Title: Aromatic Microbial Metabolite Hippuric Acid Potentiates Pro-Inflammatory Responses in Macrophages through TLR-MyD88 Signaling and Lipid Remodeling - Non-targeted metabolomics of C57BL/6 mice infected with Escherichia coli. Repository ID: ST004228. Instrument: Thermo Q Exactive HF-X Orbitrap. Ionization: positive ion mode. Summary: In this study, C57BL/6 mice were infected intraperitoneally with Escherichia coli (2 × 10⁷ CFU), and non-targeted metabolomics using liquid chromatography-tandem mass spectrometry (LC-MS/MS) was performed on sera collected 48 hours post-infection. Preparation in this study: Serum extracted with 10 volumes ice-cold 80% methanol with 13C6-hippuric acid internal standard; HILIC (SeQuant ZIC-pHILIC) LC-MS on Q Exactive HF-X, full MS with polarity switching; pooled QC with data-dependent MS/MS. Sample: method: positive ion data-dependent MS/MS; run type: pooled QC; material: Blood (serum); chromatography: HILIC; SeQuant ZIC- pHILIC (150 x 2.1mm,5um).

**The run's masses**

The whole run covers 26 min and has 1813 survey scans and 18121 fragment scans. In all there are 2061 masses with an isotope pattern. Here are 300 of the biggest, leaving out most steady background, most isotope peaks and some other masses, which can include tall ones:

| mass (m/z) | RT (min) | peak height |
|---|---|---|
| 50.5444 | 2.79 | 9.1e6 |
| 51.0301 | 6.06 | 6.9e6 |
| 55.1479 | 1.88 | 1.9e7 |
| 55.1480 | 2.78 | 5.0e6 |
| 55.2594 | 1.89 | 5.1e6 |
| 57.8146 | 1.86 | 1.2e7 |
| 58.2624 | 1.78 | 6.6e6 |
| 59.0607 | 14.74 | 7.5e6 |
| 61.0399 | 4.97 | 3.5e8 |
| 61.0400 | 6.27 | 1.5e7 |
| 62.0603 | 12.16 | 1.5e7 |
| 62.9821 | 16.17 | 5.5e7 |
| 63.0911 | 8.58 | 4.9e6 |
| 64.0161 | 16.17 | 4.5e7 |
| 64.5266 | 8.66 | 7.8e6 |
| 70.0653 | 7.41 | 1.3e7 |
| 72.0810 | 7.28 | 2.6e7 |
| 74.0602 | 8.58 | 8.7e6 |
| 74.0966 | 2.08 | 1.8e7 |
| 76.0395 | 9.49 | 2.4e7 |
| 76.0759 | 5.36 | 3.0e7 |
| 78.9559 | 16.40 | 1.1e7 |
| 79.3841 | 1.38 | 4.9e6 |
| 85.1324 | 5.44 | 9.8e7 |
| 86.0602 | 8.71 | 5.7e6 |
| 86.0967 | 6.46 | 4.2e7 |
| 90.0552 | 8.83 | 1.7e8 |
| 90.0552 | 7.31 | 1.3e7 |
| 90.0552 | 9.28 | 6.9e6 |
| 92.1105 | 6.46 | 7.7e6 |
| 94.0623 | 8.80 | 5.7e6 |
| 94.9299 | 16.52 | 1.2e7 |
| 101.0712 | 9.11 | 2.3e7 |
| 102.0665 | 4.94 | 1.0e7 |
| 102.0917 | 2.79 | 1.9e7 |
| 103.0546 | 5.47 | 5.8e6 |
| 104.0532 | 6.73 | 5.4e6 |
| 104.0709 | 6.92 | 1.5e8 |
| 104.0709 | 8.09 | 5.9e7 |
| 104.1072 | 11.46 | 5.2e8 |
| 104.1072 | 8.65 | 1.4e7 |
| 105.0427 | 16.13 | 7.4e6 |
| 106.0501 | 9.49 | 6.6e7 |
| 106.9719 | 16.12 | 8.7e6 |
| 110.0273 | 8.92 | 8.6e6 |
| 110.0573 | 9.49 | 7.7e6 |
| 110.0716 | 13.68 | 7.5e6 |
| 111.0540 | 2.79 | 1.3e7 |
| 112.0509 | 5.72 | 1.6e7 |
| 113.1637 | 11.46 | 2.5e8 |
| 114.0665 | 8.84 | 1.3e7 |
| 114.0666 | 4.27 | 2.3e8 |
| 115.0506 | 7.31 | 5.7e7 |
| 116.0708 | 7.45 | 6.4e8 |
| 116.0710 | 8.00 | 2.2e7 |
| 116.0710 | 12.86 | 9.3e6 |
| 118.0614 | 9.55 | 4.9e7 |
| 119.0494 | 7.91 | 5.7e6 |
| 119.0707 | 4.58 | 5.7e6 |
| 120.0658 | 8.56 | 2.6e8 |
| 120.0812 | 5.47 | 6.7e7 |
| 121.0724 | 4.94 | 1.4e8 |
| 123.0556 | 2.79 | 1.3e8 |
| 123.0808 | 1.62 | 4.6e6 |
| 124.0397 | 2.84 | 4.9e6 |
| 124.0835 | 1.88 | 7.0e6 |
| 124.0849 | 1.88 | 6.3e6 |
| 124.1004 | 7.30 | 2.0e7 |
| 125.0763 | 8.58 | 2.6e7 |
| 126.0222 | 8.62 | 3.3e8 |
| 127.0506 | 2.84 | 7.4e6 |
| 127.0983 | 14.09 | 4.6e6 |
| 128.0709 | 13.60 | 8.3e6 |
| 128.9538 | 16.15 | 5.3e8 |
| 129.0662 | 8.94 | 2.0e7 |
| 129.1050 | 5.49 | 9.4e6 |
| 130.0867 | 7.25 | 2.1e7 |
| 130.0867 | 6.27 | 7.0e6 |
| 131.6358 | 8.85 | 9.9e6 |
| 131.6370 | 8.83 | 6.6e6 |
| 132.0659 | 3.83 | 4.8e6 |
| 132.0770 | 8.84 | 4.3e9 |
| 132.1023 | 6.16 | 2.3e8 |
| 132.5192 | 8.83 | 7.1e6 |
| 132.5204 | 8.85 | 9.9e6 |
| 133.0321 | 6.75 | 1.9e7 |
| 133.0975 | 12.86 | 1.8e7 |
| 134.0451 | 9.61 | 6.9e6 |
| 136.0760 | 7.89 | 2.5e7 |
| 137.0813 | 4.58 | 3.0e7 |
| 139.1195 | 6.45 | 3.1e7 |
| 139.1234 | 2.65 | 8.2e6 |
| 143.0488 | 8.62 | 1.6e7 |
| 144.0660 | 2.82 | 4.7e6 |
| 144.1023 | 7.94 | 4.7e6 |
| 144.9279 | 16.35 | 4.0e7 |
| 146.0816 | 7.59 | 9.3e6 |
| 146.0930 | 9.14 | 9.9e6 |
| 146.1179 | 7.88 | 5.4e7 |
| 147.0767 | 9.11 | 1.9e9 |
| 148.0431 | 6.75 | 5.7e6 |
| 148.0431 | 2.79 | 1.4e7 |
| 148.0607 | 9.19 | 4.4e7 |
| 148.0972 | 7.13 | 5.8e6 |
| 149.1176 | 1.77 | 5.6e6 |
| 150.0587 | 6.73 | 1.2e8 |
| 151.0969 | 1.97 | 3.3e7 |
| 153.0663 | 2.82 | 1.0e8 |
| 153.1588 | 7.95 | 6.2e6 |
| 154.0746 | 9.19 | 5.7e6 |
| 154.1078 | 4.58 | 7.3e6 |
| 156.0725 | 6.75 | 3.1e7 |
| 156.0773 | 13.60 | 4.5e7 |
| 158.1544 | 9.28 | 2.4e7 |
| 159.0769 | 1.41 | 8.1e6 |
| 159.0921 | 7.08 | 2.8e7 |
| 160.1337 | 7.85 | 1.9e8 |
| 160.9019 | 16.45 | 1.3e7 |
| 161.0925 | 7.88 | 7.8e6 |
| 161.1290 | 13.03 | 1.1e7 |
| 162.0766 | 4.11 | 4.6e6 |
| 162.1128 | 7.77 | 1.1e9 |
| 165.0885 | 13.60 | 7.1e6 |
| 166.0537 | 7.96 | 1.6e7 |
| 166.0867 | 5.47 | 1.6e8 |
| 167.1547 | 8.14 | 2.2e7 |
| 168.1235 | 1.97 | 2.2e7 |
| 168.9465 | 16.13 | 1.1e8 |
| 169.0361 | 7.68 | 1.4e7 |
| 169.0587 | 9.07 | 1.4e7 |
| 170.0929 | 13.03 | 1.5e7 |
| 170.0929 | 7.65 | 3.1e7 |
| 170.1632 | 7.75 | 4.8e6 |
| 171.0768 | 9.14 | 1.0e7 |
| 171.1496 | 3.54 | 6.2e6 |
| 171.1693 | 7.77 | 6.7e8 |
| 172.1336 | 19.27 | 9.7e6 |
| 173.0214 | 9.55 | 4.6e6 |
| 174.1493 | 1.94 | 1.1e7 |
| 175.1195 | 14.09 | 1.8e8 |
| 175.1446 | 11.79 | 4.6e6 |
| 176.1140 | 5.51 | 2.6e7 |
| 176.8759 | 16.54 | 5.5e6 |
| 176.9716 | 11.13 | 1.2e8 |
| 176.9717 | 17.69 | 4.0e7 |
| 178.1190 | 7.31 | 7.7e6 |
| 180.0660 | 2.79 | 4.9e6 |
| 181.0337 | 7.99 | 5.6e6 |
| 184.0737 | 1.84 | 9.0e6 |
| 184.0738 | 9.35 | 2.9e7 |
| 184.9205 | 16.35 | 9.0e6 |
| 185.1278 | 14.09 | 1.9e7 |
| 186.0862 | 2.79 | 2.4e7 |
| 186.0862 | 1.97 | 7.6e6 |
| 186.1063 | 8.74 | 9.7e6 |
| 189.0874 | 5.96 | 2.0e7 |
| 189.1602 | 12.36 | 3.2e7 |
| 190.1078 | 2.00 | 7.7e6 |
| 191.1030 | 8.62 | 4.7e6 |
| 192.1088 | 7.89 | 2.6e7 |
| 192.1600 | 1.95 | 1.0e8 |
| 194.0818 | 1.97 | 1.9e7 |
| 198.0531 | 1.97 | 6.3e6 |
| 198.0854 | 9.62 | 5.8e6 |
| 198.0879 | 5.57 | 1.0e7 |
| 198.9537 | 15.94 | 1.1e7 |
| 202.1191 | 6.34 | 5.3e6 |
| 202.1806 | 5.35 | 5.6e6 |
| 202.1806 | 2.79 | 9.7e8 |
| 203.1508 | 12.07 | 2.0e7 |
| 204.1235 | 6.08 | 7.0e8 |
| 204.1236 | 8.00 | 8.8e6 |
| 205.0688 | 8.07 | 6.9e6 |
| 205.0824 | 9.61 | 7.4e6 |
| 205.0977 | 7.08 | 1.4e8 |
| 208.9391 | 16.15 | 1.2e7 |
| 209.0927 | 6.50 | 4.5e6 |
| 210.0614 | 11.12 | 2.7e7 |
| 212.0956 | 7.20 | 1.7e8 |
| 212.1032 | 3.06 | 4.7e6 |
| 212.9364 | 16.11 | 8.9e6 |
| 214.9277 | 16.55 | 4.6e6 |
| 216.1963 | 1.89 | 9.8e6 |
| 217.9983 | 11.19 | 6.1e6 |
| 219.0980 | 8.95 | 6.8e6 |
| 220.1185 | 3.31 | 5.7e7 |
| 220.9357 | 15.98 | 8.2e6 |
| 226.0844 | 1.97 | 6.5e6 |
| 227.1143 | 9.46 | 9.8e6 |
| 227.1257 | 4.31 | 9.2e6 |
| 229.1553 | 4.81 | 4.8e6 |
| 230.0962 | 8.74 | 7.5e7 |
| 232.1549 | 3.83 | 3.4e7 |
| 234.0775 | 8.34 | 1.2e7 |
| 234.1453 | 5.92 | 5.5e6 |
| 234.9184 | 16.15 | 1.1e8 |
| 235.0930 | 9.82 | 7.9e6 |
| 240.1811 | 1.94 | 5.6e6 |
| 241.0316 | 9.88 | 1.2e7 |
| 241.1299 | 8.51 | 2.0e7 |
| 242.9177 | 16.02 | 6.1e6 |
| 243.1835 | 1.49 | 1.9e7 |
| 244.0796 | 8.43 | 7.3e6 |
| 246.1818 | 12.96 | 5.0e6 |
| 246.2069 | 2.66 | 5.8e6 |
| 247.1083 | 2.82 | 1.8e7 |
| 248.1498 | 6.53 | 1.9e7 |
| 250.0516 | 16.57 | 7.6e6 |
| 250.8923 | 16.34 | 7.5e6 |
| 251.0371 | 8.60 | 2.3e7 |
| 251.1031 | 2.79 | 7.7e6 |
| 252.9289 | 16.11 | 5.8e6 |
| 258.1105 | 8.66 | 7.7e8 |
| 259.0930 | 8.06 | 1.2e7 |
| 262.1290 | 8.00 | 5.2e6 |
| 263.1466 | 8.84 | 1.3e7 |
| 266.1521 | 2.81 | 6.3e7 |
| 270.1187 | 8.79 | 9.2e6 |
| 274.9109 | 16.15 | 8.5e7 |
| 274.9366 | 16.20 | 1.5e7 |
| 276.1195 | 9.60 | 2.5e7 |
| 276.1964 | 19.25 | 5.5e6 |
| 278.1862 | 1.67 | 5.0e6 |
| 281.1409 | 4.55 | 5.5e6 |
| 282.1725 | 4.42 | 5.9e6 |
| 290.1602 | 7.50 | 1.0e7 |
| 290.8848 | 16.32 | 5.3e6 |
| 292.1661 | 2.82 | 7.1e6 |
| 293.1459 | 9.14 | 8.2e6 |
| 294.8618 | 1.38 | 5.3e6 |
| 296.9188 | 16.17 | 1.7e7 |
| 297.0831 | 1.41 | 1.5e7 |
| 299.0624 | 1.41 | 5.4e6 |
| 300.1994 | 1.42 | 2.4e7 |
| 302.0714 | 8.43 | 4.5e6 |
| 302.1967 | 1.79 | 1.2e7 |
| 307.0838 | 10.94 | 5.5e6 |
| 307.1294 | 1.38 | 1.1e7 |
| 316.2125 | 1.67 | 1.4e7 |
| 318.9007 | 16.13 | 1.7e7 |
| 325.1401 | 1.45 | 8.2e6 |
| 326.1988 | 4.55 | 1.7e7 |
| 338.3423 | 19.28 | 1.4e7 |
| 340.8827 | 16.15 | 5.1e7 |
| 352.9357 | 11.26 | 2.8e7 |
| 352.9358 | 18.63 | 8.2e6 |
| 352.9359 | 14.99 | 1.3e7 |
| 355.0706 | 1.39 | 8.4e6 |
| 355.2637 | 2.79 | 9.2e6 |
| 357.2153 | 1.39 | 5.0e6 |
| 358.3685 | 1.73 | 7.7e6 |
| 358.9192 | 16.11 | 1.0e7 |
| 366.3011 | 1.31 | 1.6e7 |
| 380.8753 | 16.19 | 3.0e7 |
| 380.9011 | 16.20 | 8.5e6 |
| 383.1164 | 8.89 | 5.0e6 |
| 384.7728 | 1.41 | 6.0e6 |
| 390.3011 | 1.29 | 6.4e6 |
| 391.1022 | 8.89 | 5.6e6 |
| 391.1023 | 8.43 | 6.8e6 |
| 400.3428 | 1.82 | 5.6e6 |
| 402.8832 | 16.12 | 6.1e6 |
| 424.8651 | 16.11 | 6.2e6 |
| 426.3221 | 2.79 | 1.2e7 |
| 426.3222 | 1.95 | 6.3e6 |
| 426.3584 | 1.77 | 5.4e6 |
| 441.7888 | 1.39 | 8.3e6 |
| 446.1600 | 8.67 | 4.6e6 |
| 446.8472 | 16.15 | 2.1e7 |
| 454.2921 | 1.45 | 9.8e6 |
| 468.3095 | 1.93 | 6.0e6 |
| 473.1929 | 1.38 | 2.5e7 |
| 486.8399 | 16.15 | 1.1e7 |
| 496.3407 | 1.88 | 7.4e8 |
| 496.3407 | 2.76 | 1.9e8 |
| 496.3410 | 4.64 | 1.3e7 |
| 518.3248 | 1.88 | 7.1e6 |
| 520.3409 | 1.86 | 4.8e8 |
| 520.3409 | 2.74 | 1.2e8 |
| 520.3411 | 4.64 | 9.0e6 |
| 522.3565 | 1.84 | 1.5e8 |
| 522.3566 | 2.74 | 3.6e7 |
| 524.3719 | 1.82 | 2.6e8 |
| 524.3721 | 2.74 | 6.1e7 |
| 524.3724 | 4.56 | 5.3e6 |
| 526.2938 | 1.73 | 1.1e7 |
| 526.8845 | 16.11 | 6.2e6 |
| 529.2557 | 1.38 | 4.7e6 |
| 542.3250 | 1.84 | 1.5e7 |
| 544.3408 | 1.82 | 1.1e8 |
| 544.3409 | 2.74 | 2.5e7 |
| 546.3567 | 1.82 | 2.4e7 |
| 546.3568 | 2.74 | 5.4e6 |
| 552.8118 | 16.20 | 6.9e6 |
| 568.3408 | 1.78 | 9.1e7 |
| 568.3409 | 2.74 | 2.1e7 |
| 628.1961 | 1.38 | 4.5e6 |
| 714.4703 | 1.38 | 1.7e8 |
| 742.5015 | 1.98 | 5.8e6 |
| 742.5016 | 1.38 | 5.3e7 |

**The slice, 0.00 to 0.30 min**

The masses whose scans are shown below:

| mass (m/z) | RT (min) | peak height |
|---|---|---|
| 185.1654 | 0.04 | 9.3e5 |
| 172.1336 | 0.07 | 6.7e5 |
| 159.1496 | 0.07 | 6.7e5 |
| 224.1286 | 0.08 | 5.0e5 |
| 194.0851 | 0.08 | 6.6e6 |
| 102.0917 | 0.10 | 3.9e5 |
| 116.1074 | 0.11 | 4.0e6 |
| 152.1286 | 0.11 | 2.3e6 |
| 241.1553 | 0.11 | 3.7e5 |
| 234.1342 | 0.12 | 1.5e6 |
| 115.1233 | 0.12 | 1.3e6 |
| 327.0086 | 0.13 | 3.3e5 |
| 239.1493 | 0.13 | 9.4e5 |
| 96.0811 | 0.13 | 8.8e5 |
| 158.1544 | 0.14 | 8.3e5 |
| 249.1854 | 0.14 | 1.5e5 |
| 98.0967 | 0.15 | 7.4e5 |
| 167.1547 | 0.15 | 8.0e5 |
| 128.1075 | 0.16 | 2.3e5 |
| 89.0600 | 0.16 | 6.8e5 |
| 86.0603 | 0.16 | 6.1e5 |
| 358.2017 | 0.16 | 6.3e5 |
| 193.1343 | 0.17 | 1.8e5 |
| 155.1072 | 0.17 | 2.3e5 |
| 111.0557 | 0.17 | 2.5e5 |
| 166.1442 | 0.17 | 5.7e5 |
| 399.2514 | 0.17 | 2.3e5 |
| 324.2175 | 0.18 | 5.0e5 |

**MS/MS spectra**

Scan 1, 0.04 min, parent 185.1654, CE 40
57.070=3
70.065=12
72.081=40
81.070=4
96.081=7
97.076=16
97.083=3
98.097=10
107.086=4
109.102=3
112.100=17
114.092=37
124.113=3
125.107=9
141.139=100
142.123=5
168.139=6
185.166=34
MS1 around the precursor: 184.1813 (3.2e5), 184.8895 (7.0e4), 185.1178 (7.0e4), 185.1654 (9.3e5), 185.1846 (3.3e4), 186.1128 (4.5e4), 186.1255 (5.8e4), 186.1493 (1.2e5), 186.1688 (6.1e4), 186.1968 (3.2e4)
Assigned ions: 141.139 C8H17N2+, 114.092 C6H12NO+, 98.097 C6H12N+, 97.076 C5H9N2+, 72.081 C4H10N+, 70.065 C4H8N+. The ion is C10H21N2O+.

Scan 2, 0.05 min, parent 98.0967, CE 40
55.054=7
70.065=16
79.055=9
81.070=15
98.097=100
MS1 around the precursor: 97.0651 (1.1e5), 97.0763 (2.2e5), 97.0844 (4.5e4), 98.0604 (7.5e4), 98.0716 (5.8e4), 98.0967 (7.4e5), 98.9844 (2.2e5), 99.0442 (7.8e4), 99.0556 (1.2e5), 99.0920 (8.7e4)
Assigned product ions: 81.070 C6H9+, 70.065 C4H8N+. The ion is C6H12N+.

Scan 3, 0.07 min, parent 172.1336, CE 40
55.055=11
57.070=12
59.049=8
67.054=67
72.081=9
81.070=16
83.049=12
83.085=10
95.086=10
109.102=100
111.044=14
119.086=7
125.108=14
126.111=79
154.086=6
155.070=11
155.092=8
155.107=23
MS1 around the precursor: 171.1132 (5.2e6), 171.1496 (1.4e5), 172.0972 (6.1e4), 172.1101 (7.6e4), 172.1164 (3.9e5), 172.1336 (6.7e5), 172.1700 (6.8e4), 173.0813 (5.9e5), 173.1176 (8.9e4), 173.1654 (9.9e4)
Peaks explained: 155.107 C9H15O2+, 109.102 C8H13+, 81.070 C6H9+, 67.054 C5H7+. The ion is C9H18NO2+.

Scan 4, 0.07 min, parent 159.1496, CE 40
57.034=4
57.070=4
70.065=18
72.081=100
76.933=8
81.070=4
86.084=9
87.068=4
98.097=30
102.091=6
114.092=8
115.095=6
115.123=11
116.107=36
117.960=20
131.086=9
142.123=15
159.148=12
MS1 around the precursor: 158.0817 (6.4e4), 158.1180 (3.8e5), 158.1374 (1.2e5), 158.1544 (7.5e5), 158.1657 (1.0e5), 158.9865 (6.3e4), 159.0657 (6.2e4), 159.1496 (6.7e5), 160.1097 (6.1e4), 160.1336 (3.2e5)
Peaks explained: 116.107 C6H14NO+, 98.097 C6H12N+, 72.081 C4H10N+, 70.065 C4H8N+. Tentative composition C8H19N2O+.

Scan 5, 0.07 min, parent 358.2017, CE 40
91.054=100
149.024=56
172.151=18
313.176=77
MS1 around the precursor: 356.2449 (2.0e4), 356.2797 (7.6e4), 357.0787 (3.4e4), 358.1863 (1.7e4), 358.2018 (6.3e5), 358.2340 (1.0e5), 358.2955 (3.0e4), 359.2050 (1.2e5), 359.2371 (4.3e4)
Fragment formulas: 149.024 C8H5O3+, 91.054 C7H7+. The ion is C21H28NO4+.
Candidates for C21H24O4 [M+NH4]+, with the chance of each:
- 0.10 1-O-benzyl 2-O-hexan-2-yl benzene-1,2-dicarboxylate, CCCCC(C)OC(=O)c1ccccc1C(=O)OCc1ccccc1
- 0.90 other

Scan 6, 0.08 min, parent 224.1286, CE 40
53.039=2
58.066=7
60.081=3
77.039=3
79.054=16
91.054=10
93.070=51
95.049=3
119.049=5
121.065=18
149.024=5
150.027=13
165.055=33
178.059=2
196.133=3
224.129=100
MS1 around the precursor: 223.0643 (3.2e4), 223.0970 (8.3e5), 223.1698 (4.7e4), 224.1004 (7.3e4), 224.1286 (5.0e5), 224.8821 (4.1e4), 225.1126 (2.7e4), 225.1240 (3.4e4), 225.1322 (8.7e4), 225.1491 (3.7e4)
The ion is C12H18NO3+.
Candidates for C12H18NO3 [M]+, with the chance of each:
- 0.10 tyrosine betaine, C[N+](C)(C)C(Cc1ccc(O)cc1)C(=O)O
- 0.05 C[N+](C)(C)CC(OC(=O)O)c1ccccc1 (in silico)
- 0.85 other

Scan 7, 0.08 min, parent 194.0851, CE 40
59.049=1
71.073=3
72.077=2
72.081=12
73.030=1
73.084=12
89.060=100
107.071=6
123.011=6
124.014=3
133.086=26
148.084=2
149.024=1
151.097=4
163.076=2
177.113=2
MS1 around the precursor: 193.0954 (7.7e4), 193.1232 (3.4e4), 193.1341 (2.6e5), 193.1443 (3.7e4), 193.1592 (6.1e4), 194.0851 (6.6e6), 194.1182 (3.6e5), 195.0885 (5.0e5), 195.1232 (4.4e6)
Fragment formulas: 133.086 C6H13O3+, 89.060 C4H9O2+, 72.081 C4H10N+. The ion is C7H16NO3S+.

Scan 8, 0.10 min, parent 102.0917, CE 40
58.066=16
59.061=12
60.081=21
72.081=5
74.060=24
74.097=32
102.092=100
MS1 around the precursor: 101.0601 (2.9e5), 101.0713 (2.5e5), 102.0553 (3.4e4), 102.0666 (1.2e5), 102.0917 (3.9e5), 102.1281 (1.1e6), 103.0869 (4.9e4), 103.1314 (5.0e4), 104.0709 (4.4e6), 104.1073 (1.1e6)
Assigned product ions: 74.097 C4H12N+, 74.060 C3H8NO+, 60.081 C3H10N+. The ion is C5H12NO+.

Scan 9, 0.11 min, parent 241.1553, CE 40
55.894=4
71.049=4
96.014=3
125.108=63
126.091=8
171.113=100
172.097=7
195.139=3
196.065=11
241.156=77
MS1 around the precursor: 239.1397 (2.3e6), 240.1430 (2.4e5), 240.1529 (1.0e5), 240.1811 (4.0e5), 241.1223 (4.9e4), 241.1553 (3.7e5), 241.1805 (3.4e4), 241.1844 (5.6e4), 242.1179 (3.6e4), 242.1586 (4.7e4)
Fragment formulas: 172.097 C8H14NO3+, 171.113 C8H15N2O2+, 126.091 C7H12NO+, 125.108 C7H13N2+. The ion is C12H21N2O3+. Likely class: Carboxylic acids and derivatives.

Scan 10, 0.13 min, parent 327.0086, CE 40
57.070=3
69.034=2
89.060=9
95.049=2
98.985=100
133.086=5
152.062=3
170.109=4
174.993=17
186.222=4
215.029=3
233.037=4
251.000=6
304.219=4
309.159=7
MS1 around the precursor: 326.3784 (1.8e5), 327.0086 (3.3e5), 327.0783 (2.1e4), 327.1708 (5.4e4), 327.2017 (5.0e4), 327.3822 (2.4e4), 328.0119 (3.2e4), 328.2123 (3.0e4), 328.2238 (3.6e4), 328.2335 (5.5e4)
The ion is C9H19Cl3O4P+. Likely class: Organic phosphoric acids and derivatives.
Candidates for C9H18Cl3O4P [M+H]+, with the chance of each:
- 0.28 Tris(1-chloro-2-propyl)phosphate, CC(CCl)OP(=O)(OC(C)CCl)OC(C)CCl
- 0.05 bis(1-chloropropan-2-yl) 2-chloropropyl phosphate, CC(Cl)COP(=O)(OC(C)CCl)OC(C)CCl
- 0.04 Tris(2-chloropropyl) phosphate, CC(Cl)COP(=O)(OCC(C)Cl)OCC(C)Cl
- 0.63 other

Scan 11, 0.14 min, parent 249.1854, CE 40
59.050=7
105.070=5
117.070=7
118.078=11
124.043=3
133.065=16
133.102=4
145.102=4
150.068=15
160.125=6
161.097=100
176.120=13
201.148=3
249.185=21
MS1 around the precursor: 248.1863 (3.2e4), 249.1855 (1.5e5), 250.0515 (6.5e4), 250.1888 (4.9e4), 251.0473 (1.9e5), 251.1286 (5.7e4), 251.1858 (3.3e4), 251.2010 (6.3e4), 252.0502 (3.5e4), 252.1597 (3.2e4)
Fragments: 161.097 C11H13O+, 133.065 C9H9O+. The ion is C16H25O2+.

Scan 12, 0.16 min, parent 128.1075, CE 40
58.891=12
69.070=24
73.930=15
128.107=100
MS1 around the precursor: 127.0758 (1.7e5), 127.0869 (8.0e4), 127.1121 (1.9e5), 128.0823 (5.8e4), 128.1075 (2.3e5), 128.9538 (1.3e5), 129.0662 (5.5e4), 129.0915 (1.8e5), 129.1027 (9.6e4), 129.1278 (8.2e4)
The ion is C7H14NO+.

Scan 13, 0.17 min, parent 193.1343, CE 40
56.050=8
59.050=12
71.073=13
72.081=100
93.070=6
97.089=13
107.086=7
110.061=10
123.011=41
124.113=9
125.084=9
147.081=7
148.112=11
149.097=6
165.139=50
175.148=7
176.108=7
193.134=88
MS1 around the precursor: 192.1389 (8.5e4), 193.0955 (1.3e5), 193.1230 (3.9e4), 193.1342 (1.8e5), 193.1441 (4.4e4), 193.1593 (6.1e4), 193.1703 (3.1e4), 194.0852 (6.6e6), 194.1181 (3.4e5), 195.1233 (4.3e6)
Fragments: 165.139 C10H17N2+, 72.081 C4H10N+, 59.050 C3H7O+. The ion is C11H17N2O+.

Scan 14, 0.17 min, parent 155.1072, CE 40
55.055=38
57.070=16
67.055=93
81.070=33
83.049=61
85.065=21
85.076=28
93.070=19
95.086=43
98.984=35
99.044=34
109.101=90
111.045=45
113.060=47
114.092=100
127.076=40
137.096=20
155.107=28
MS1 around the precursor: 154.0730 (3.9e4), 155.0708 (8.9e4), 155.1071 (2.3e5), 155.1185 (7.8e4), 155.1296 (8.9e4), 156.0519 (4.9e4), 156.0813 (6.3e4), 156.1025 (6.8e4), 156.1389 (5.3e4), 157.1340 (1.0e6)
Mass differences fit C2H4 to 127.076, C3H6 to 113.060, CH2O2 to 109.101, C2H4O2 to 95.086. Fragment formulas: 113.060 C6H9O2+, 111.045 C6H7O2+, 109.101 C8H13+, 95.086 C7H11+, 83.049 C5H7O+, 67.055 C5H7+. Likely formula C9H14O2 ([M+H]+, ion C9H15O2+). The spectrum may be mixed.

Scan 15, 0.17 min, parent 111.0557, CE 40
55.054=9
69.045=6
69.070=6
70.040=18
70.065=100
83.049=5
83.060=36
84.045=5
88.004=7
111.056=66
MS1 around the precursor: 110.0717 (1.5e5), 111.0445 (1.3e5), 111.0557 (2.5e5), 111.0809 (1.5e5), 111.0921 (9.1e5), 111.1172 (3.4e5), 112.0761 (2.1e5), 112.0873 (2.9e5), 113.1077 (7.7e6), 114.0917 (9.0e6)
Mass differences fit CO to 83.060. Fragments: 84.045 C4H6NO+, 83.060 C4H7N2+, 69.045 C3H5N2+, 55.054 C4H7+. Likely formula C5H6N2O ([M+H]+, ion C5H7N2O+). The spectrum may be mixed.

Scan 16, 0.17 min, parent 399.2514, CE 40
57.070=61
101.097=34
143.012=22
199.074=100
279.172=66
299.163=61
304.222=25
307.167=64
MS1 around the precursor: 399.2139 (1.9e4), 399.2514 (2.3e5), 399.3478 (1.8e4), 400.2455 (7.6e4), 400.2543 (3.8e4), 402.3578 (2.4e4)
Assigned ions: 299.163 C12H28O6P+, 199.074 C6H16O5P+. [M+H]+ of C18H39O7P; best candidate, uncertain: Tri(butoxyethyl)phosphate, CCCCOCCOP(=O)(OCCOCCCC)OCCOCCCC. Likely class: Organic phosphoric acids and derivatives.
Candidates for C18H39O7P [M+H]+, with the chance of each:
- 0.70 Tri(butoxyethyl)phosphate, CCCCOCCOP(=O)(OCCOCCCC)OCCOCCCC
- 0.04 tris[1-(2-methylpropoxy)ethyl] phosphate, CC(C)COC(C)OP(=O)(OC(C)OCC(C)C)OC(C)OCC(C)C
- 0.26 other

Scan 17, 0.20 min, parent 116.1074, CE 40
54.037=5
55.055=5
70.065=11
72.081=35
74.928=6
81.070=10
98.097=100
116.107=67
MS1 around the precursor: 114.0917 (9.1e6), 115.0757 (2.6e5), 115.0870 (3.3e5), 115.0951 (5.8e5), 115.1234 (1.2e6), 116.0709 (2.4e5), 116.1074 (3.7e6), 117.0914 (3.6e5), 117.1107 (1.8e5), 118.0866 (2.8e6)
The ion is C6H14NO+.

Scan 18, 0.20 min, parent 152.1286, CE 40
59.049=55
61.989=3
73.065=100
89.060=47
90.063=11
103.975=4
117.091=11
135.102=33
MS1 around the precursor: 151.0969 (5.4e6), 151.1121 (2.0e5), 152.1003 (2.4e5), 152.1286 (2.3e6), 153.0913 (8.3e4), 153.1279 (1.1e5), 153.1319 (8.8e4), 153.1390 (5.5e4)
Mass differences fit NH3 to 135.102, H2O + NH3 to 117.091. Tentatively 2-(2-Ethoxyethoxy)ethanol, CCOCCOCCO or a related isomer (C6H14O3, [M+NH4]+). Likely class: Organooxygen compounds.
Candidates for C6H14O3 [M+NH4]+, with the chance of each:
- 0.48 2-(2-Ethoxyethoxy)ethanol, CCOCCOCCO
- 0.52 other

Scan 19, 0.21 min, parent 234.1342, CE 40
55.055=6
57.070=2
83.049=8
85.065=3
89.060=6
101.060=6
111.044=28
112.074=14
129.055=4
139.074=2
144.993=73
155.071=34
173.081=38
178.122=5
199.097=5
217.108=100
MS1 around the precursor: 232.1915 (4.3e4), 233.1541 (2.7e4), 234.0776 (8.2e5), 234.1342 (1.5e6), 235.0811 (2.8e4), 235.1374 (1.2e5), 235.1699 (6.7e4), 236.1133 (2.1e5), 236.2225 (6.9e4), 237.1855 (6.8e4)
Mass differences fit NH3 to 217.108. Fragment formulas: 217.108 C10H17O5+, 173.081 C8H13O4+, 155.071 C8H11O3+, 111.044 C6H7O2+. [M+NH4]+ of C10H16O5; probably Lactone G (AA-DEG), O=C1CCCCC(=O)OCCOCCO1 or a near isomer.
Candidates for C10H16O5 [M+NH4]+, with the chance of each:
- 0.39 Lactone G (AA-DEG), O=C1CCCCC(=O)OCCOCCO1
- 0.03 9,10-dimethyl-1,4,7-trioxacycloundecane-8,11-dione, CC1C(=O)OCCOCCOC(=O)C1C
- 0.58 other

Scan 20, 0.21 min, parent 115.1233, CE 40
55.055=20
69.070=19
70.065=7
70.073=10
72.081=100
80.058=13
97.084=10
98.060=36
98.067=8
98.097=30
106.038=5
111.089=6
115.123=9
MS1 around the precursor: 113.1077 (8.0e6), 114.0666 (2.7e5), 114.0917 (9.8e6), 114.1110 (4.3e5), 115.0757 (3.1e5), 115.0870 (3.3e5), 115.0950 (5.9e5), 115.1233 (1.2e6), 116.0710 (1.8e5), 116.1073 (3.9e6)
Peaks explained: 98.097 C6H12N+, 72.081 C4H10N+, 70.065 C4H8N+, 69.070 C5H9+, 55.055 C4H7+. The ion is C6H15N2+.

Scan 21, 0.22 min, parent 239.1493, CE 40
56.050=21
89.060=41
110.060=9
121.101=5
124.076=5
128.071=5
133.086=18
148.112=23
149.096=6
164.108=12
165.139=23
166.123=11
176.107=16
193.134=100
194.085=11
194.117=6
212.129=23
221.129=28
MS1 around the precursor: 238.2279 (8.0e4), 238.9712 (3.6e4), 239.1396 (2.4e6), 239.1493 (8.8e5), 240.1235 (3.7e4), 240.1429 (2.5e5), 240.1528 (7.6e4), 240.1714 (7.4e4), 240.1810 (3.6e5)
Fragments with one fitting formula: 165.139 C10H17N2+, 164.108 C10H14NO+, 133.086 C6H13O3+, 89.060 C4H9O2+, 56.050 C3H6N+. Often a marker: 133.086 (polyethylene glycol unit), 89.060 (polyethylene glycol unit); isomers are possible. No formula scored well. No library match. The spectrum may be mixed.

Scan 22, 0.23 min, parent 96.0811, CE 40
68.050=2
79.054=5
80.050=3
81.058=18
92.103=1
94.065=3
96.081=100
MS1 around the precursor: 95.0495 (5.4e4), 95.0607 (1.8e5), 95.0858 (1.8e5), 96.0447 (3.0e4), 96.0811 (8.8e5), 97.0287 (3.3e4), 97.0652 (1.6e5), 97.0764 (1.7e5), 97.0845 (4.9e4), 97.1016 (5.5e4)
Fragments: 80.050 C5H6N+, 79.054 C6H7+, 68.050 C4H6N+. The ion is C6H10N+.

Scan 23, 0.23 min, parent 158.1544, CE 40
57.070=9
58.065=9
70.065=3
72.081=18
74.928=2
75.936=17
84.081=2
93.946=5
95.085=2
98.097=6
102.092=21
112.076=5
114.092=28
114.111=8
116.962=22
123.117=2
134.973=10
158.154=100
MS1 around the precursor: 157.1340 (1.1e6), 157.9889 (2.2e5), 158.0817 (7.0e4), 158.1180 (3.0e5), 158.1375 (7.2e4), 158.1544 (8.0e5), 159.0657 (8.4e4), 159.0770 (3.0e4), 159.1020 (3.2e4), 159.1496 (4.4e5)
Mass differences fit C4H8 to 102.092. Assigned product ions: 114.092 C6H12NO+, 102.092 C5H12NO+. Likely formula C9H19NO ([M+H]+, ion C9H20NO+).

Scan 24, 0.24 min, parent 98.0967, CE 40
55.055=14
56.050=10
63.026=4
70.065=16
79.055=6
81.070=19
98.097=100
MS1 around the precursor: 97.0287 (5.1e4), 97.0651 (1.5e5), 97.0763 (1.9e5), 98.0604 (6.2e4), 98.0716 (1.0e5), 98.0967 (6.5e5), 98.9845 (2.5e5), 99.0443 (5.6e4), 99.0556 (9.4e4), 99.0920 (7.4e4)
Fragments: 81.070 C6H9+, 70.065 C4H8N+. The ion is C6H12N+.

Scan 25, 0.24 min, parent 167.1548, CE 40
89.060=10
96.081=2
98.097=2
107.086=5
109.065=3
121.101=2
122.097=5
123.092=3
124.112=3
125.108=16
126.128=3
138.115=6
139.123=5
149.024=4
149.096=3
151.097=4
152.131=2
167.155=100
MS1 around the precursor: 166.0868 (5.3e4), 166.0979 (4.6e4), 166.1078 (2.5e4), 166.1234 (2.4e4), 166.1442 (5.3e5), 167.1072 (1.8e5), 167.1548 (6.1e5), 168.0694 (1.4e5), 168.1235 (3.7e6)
Fragments: 125.108 C7H13N2+, 107.086 C8H11+. The ion is C10H19N2+.

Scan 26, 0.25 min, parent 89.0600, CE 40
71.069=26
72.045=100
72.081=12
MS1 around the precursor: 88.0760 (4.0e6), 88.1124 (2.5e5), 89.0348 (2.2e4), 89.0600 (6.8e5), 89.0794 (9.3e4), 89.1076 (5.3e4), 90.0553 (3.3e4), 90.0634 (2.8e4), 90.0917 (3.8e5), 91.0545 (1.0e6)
Tentative composition C4H9O2+. May be an in-source fragment. Much of the strong signal is not assigned to this ion.

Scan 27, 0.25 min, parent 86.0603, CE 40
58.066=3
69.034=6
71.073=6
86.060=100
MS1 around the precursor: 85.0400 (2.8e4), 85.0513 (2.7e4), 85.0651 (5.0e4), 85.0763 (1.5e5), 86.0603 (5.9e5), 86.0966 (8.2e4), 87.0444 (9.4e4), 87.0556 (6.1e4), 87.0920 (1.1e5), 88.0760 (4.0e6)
Fragments: 69.034 C4H5O+, 58.066 C3H8N+. Likely formula C4H7NO ([M+H]+, ion C4H8NO+).
Candidates for C4H7NO [M+H]+, with the chance of each:
- 0.15 2-Pyrrolidinone, OC1=NCCC1
- 0.85 other

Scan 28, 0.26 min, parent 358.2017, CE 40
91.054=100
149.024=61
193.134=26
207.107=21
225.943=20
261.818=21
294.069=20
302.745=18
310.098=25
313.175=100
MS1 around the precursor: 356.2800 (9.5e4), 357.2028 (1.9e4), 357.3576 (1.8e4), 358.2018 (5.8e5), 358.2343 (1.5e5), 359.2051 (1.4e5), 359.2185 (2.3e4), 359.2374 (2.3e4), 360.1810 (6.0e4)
The ion is C21H28NO4+. A better scan would help confirm this. Much of the strong signal is not assigned to this ion.

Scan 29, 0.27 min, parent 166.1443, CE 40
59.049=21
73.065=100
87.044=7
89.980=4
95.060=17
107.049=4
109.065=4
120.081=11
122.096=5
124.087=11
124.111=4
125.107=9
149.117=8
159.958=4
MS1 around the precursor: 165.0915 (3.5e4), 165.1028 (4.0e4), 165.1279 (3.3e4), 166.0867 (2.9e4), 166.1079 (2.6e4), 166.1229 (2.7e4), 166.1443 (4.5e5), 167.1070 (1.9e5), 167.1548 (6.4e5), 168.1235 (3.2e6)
Fragment formulas: 73.065 C4H9O+, 59.049 C3H7O+. Likely formula C7H16O3 ([M+NH4]+, ion C7H20NO3+). Likely class: Organooxygen compounds.
Candidates for C7H16O3 [M+NH4]+, with the chance of each:
- 0.09 1-(1-methoxypropan-2-yloxy)propan-2-ol, COCC(C)OCC(C)O
- 0.04 1-(2-methoxypropoxy)propan-2-ol, COC(C)COCC(C)O
- 0.04 2-(1-methoxypropan-2-yloxy)propan-1-ol, COCC(C)OC(C)CO
- 0.03 1-ethoxy-2-(2-methoxyethoxy)ethane, CCOCCOCCOC
- 0.80 other

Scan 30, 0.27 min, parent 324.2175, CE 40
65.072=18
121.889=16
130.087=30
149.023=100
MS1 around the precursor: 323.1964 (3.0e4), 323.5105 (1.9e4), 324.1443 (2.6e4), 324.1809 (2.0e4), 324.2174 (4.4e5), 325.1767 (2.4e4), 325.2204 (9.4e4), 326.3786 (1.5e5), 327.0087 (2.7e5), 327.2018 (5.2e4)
The ion is C18H30NO4+. Likely class: Benzene and substituted derivatives.

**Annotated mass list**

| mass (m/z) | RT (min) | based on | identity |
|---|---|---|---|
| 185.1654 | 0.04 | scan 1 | C10H21N2O+ |
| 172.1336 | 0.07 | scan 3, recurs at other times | C9H18NO2+ (perhaps background, or a peak's tail) |
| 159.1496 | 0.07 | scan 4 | tentatively C8H19N2O+ |
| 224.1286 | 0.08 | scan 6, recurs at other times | C12H18NO3+ (perhaps background, or a peak's tail) |
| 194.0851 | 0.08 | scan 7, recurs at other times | C7H16NO3S+ (perhaps background, or a peak's tail) |
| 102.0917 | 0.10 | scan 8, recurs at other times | C5H12NO+ (perhaps background, or a peak's tail) |
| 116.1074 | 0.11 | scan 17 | C6H14NO+ |
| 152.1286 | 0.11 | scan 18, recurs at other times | tentatively 2-(2-Ethoxyethoxy)ethanol or an isomer, C6H14O3 [M+NH4]+, usually a lab contaminant (perhaps background, or a peak's tail) |
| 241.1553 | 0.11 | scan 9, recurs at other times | C12H21N2O3+ (perhaps background, or a peak's tail) |
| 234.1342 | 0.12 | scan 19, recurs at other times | likely Lactone G (AA-DEG) or an isomer, C10H16O5 [M+NH4]+, usually a lab contaminant (perhaps background, or a peak's tail) |
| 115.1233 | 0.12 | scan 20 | C6H15N2+ |
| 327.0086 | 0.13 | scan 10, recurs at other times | C9H19Cl3O4P+ (perhaps background, or a peak's tail) |
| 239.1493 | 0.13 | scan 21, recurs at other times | not assigned (perhaps background, or a peak's tail) |
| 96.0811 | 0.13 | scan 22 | C6H10N+ |
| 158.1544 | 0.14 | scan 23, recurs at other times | probably C9H19NO [M+H]+ (perhaps background, or a peak's tail) |
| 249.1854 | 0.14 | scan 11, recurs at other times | C16H25O2+ (perhaps background, or a peak's tail) |
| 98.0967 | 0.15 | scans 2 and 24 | C6H12N+ |
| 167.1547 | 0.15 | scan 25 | C10H19N2+ |
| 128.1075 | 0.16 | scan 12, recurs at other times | probably C7H14NO+ (perhaps background, or a peak's tail) |
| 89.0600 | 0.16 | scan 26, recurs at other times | tentatively C4H9O2+ (the spectrum may be mixed) (perhaps background, or a peak's tail) |
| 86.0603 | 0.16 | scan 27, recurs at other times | probably C4H7NO [M+H]+ (perhaps background, or a peak's tail) |
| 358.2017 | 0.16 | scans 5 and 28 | C21H28NO4+ |
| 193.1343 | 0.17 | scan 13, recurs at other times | C11H17N2O+ (perhaps background, or a peak's tail) |
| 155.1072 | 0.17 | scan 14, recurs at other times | probably C9H14O2 [M+H]+ (the spectrum may be mixed) (perhaps background, or a peak's tail) |
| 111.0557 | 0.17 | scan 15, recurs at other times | probably C5H6N2O [M+H]+ (the spectrum may be mixed) (perhaps background, or a peak's tail) |
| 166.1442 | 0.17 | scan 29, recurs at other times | probably C7H16O3 [M+NH4]+ (perhaps background, or a peak's tail) |
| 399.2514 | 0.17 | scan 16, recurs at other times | tentatively Tri(butoxyethyl)phosphate, C18H39O7P [M+H]+, usually a lab contaminant (perhaps background, or a peak's tail) |
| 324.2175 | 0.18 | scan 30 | C18H30NO4+ |